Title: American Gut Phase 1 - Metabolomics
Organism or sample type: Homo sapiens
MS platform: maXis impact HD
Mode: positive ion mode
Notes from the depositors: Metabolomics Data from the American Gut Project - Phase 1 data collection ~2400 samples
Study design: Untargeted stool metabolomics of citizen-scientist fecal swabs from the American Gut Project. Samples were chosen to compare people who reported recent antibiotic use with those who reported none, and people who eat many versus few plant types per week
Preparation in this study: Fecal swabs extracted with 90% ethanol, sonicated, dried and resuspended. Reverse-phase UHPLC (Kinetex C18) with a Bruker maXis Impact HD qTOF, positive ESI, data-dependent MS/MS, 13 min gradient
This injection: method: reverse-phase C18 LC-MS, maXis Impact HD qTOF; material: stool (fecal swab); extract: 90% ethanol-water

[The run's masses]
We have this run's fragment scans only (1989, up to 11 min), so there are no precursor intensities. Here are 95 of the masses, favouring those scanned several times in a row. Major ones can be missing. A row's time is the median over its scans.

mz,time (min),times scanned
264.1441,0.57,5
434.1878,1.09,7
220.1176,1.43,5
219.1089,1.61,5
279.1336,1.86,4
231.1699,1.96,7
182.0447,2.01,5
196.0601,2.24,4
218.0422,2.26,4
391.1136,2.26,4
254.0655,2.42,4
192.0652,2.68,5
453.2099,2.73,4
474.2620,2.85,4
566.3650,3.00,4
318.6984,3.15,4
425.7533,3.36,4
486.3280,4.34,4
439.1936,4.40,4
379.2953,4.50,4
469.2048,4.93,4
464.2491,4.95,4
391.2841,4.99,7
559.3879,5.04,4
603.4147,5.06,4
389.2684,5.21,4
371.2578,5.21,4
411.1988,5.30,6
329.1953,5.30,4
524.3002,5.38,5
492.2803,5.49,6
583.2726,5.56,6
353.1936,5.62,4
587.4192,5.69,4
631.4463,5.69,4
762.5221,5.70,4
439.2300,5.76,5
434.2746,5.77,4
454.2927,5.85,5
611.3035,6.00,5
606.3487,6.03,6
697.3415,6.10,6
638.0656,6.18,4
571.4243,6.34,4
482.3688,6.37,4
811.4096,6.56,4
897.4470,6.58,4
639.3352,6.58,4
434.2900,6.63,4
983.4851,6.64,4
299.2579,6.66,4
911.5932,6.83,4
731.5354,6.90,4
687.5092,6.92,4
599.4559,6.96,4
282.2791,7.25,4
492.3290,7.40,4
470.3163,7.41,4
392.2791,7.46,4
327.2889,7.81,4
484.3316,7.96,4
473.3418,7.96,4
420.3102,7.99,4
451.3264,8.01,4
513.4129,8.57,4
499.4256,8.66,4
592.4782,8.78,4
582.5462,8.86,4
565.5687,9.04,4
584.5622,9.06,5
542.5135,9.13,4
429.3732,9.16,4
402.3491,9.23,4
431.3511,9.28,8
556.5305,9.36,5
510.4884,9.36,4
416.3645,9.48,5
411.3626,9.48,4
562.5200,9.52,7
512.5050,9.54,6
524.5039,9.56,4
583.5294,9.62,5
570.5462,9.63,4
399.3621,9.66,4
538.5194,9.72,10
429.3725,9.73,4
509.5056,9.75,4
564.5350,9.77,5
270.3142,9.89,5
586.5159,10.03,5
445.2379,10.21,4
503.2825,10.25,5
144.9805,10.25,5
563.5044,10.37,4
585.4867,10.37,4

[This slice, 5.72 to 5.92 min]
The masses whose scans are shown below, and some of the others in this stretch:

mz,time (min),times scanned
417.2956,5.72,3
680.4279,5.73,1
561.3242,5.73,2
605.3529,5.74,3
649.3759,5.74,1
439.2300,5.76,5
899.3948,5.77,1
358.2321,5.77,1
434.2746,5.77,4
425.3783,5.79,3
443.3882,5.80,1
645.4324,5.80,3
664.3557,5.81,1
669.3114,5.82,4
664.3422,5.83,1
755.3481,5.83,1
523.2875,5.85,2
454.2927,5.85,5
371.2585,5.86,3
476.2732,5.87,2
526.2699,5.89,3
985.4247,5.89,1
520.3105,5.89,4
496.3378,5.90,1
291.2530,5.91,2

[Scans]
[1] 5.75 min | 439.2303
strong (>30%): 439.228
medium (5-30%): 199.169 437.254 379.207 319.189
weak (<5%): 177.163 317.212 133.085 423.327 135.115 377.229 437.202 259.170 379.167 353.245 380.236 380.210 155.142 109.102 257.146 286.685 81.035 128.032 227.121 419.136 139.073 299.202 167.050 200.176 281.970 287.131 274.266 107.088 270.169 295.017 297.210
Tentative composition C21H36NaO8+. This scan alone may not settle the call. Estimated probability 0.82.
Fragment ions:
  m/z 133.085 C6H13O3+
  m/z 139.073 C6H12NaO2+
  m/z 155.142 C10H19O+
  m/z 177.163 C13H21+
  m/z 199.169 C12H23O2+
  m/z 319.189 C19H27O4+
  m/z 377.229 C20H34NaO5+ (loss of CH2O3)
  m/z 379.207 C19H32NaO6+ (loss of C2H4O2)
  m/z 439.228 precursor

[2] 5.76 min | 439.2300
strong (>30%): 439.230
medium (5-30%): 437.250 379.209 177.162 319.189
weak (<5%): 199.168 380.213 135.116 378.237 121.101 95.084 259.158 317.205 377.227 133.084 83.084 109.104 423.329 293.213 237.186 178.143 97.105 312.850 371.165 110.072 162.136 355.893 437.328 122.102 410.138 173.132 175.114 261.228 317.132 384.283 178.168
C21H36NaO8+; most likely C21H36O8 as [M+Na]+. No structure assigned. Estimated probability 0.94.
Fragment ions:
  m/z 121.101 C9H13+
  m/z 135.116 C10H15+
  m/z 173.132 C13H17+
  m/z 177.162 C13H21+
  m/z 199.168 C12H23O2+
  m/z 319.189 C19H27O4+
  m/z 371.165 C16H28NaO8+ (loss of C5H8)
  m/z 377.227 C20H34NaO5+ (loss of CH2O3)
  m/z 379.209 C19H32NaO6+ (loss of C2H4O2)
  m/z 439.230 precursor

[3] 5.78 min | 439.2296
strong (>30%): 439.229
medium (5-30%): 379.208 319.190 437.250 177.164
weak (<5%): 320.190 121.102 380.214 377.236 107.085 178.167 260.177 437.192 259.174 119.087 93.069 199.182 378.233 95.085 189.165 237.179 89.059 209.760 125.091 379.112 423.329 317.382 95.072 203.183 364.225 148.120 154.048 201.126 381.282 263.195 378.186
Tentative composition C21H36NaO8+. This scan alone may not settle the call.

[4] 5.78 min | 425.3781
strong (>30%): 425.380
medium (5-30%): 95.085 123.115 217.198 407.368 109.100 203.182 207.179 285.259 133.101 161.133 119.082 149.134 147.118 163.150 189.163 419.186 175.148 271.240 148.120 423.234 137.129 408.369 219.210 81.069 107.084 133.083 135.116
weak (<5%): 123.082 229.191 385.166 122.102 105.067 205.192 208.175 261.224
Low-mass fragments fit 135.116 C10H15+, 133.101 C10H13+, 109.100 C8H13+, 95.085 C7H11+, 81.069 C6H9+.

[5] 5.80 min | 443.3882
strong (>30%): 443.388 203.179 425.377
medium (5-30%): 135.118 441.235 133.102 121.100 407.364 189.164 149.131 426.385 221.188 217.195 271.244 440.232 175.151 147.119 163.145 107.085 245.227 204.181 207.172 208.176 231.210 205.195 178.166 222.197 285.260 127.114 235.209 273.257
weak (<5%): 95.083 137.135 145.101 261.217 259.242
Ion formula C30H51O2+; adduct and structure open. Estimated probability 1.00.
Fragment ions:
  m/z 107.085 C8H11+
  m/z 121.100 C9H13+
  m/z 145.101 C11H13+
  m/z 149.131 C11H17+
  m/z 189.164 C14H21+
  m/z 203.179 C15H23+
  m/z 205.195 C15H25+
  m/z 217.195 C16H25+
  m/z 221.188 C15H25O+
  m/z 231.210 C17H27+
  m/z 259.242 C19H31+ (loss of C11H20O2)
  m/z 273.257 C20H33+ (loss of C10H18O2)
  m/z 407.364 C30H47+ (loss of 2 H2O)
  m/z 425.377 C30H49O+ (loss of H2O)
  m/z 426.385 C30H50O+•
  m/z 443.388 precursor

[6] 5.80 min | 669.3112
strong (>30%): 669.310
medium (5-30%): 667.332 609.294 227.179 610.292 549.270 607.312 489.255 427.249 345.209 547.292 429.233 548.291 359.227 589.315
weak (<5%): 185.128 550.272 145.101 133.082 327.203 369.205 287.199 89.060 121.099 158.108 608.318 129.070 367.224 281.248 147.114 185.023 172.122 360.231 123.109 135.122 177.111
Tentative composition C31H50NaO14+.

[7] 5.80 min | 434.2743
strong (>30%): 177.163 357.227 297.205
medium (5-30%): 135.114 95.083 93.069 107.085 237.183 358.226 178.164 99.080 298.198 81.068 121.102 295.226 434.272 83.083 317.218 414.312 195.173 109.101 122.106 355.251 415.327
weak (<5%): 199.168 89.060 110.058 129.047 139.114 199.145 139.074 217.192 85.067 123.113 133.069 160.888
Appears at about the same time as scan 2, and the two masses fit one molecule, C21H36O8, as [M+Na]+ there and [M+NH4]+ here. That would make the ion C21H40NO8+.
Fragment ions:
  m/z 93.069 C7H9+
  m/z 99.080 C6H11O+
  m/z 107.085 C8H11+
  m/z 109.101 C8H13+
  m/z 177.163 C13H21+
  m/z 195.173 C13H23O+
  m/z 199.168 C12H23O2+
  m/z 237.183 C15H25O2+ (loss of C6H15NO6)
  m/z 295.226 C18H31O3+ (loss of C3H9NO5)
  m/z 297.205 C17H29O4+ (loss of C4H11NO4)
  m/z 357.227 C19H33O6+ (loss of C2H7NO2)
  m/z 434.272 precursor
Chance of each structure for C21H36O8 [M+NH4]+:
  [7-acetyloxy-4,4-bis(3-acetyloxypropyl)heptyl] acetate, CC(=O)OCCCC(CCCOC(C)=O)(CCCOC(C)=O)CCCOC(C)=O 7%
  [(2S,3S,4R)-2,3,4-triacetyloxytridecyl] acetate, CCCCCCCCCC(OC(C)=O)C(OC(C)=O)C(COC(C)=O)OC(C)=O 5%
  something else 88%

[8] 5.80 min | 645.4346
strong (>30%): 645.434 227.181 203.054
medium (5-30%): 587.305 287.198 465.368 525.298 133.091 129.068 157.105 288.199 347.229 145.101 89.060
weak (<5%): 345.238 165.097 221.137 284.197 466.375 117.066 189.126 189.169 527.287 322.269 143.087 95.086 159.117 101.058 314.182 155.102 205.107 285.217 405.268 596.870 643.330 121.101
Tentative composition C36H62NaO8+.

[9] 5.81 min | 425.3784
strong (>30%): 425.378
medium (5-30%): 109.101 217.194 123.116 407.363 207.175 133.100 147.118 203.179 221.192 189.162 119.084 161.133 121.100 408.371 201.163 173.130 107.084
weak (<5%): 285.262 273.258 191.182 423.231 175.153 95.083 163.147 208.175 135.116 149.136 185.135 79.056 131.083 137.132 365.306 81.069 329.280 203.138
Ion formula C30H49O+; adduct and structure open. Estimated probability 1.00. Likely class: Prenol lipids.
Fragment ions:
  m/z 81.069 C6H9+
  m/z 107.084 C8H11+
  m/z 109.101 C8H13+
  m/z 119.084 C9H11+
  m/z 121.100 C9H13+
  m/z 123.116 C9H15+
  m/z 133.100 C10H13+
  m/z 135.116 C10H15+
  m/z 137.132 C10H17+
  m/z 163.147 C12H19+
  m/z 189.162 C14H21+
  m/z 201.163 C15H21+
  m/z 203.179 C15H23+
  m/z 217.194 C16H25+
  m/z 273.258 C20H33+ (loss of C10H16O)
  m/z 408.371 C30H48+•
  m/z 425.378 precursor

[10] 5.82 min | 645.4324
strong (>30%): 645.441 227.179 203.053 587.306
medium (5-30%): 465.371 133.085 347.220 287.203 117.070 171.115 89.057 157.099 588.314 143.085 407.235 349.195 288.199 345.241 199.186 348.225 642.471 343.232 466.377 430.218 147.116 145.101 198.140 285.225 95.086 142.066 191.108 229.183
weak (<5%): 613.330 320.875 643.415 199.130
Low-mass fragments fit 147.116 C11H15+, 145.101 C11H13+, 143.085 C11H11+, 117.070 C9H9+, 95.086 C7H11+.

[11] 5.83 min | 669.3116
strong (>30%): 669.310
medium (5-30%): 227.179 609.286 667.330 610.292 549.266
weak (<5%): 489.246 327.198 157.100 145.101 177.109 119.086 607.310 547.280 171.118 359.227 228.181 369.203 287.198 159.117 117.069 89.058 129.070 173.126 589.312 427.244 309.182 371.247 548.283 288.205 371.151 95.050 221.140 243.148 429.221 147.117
Tentative composition C31H50NaO14+. Estimated probability 0.71.
Fragment ions:
  m/z 95.050 C6H7O+
  m/z 117.069 C9H9+
  m/z 129.070 C10H9+
  m/z 145.101 C11H13+
  m/z 147.117 C11H15+
  m/z 159.117 C12H15+
  m/z 227.179 C17H23+
  m/z 327.198 C14H31O8+
  m/z 369.203 C21H30NaO4+
  m/z 371.151 C14H27O11+
  m/z 427.244 C24H36NaO5+
  m/z 429.221 C23H34NaO6+
  m/z 489.246 C25H38NaO8+ (loss of C6H12O6)
  m/z 607.310 C30H48NaO11+ (loss of CH2O3)
  m/z 609.286 C29H46NaO12+ (loss of C2H4O2)
  m/z 669.310 precursor

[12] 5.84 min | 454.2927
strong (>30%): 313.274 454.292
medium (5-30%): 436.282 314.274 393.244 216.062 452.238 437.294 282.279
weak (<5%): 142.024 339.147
Fragments are those of a lysophosphatidylethanolamine. Mass fits LPE 16:0, C21H44NO7P, as [M+H]+. Branching and the place of the chain on the backbone are not determined.
Fragment ions:
  m/z 216.062 C5H15NO6P+
  m/z 282.279 C18H36NO+ (loss of C3H9O6P)
  m/z 313.274 C19H37O3+ (loss of C2H8NO4P)
  m/z 436.282 C21H43NO6P+ (loss of H2O)
  m/z 454.292 precursor

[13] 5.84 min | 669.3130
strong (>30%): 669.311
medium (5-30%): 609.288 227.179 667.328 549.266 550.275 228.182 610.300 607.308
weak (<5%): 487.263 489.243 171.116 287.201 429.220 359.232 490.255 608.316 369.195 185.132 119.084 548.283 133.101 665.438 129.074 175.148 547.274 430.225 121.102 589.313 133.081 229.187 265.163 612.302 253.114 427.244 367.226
Tentative composition C31H50NaO14+. Estimated probability 0.71.
Fragment ions:
  m/z 133.101 C10H13+
  m/z 171.116 C13H15+
  m/z 175.148 C13H19+
  m/z 185.132 C14H17+
  m/z 227.179 C17H23+
  m/z 265.163 C12H25O6+
  m/z 287.201 C19H27O2+
  m/z 367.226 C24H31O3+
  m/z 427.244 C24H36NaO5+
  m/z 487.263 C26H40NaO7+ (loss of C5H10O7)
  m/z 489.243 C25H38NaO8+ (loss of C6H12O6)
  m/z 490.255 C25H39NaO8+•
  m/z 548.283 C26H44O12+•
  m/z 607.308 C30H48NaO11+ (loss of CH2O3)
  m/z 608.316 C30H49NaO11+•
  m/z 669.311 precursor

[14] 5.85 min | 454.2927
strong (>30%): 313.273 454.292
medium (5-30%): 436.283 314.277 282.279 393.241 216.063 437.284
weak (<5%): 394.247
LPE 16:0, C21H44NO7P, [M+H]+; lysophosphatidylethanolamine by its class-specific fragments.
Fragment ions:
  m/z 216.063 C5H15NO6P+
  m/z 282.279 C18H36NO+ (loss of C3H9O6P)
  m/z 313.273 C19H37O3+ (loss of C2H8NO4P)
  m/z 436.283 C21H43NO6P+ (loss of H2O)
  m/z 454.292 precursor

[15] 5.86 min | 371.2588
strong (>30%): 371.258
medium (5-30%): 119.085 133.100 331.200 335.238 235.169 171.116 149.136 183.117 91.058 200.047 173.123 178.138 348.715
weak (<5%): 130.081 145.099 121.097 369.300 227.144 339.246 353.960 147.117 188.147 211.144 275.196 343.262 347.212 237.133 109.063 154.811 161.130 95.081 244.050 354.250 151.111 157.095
Tentative composition C24H35O3+.

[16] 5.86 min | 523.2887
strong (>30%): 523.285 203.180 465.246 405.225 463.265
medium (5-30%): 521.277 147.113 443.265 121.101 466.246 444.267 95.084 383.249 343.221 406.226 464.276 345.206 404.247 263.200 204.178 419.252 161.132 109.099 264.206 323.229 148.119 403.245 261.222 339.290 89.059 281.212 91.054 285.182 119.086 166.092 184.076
Tentative composition C26H44NaO9+. This scan alone may not settle the call.

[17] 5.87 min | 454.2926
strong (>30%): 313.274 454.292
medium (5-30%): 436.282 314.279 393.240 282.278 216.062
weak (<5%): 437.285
lysophosphatidylethanolamine; LPE 16:0; C21H44NO7P; [M+H]+.
Fragment ions:
  m/z 216.062 C5H15NO6P+
  m/z 282.278 C18H36NO+ (loss of C3H9O6P)
  m/z 313.274 C19H37O3+ (loss of C2H8NO4P)
  m/z 393.240 C19H38O6P+ (loss of C2H7NO)
  m/z 436.282 C21H43NO6P+ (loss of H2O)
  m/z 454.292 precursor

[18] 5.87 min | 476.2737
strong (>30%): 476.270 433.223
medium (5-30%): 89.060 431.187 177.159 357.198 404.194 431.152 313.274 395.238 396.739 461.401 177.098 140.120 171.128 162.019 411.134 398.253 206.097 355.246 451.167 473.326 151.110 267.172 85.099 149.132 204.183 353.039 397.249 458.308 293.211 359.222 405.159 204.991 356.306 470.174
Appears at about the same time as scan 12, and together they fit one molecule, C21H44NO7P, as [M+H]+ there and [M+Na]+ here. The ion is then C21H44NNaO7P+.

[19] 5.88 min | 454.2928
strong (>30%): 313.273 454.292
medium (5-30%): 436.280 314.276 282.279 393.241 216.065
lysophosphatidylethanolamine; LPE 16:0; C21H44NO7P; [M+H]+.
Fragment ions:
  m/z 282.279 C18H36NO+ (loss of C3H9O6P)
  m/z 313.273 C19H37O3+ (loss of C2H8NO4P)
  m/z 393.241 C19H38O6P+ (loss of C2H7NO)
  m/z 436.280 C21H43NO6P+ (loss of H2O)
  m/z 454.292 precursor

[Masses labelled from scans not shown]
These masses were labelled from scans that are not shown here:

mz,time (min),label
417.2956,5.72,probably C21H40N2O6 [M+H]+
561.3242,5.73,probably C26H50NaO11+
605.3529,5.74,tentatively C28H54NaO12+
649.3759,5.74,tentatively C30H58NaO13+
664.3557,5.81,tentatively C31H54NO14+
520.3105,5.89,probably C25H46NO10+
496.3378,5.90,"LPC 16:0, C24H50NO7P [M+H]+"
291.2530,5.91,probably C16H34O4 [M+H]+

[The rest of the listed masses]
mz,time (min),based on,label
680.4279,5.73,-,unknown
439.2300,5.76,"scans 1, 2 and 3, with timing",probably [M+Na]+ of the molecule that gives 434.2746 (C21H36O8)
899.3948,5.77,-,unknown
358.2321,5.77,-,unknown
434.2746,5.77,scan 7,probably C21H36O8 [M+NH4]+
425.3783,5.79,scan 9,C30H49O+
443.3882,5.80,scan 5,C30H51O2+
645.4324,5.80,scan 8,tentatively C36H62NaO8+
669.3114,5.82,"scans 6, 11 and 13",tentatively C31H50NaO14+
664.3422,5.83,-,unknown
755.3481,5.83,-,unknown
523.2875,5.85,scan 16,tentatively C26H44NaO9+
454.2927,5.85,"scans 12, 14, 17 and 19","LPE 16:0, C21H44NO7P [M+H]+"
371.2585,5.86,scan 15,tentatively C24H35O3+
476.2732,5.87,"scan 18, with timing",probably [M+Na]+ of the molecule that gives 454.2927 (LPE 16:0)
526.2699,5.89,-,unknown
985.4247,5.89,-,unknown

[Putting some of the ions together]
- At 5.77 min, 2 masses probably come from one molecule, C21H36O8: 434.2746 [M+NH4]+ and 439.2300 [M+Na]+.
- At 5.85 min, 2 masses probably come from one molecule, LPE 16:0 (C21H44NO7P): 454.2927 [M+H]+ and 476.2732 [M+Na]+.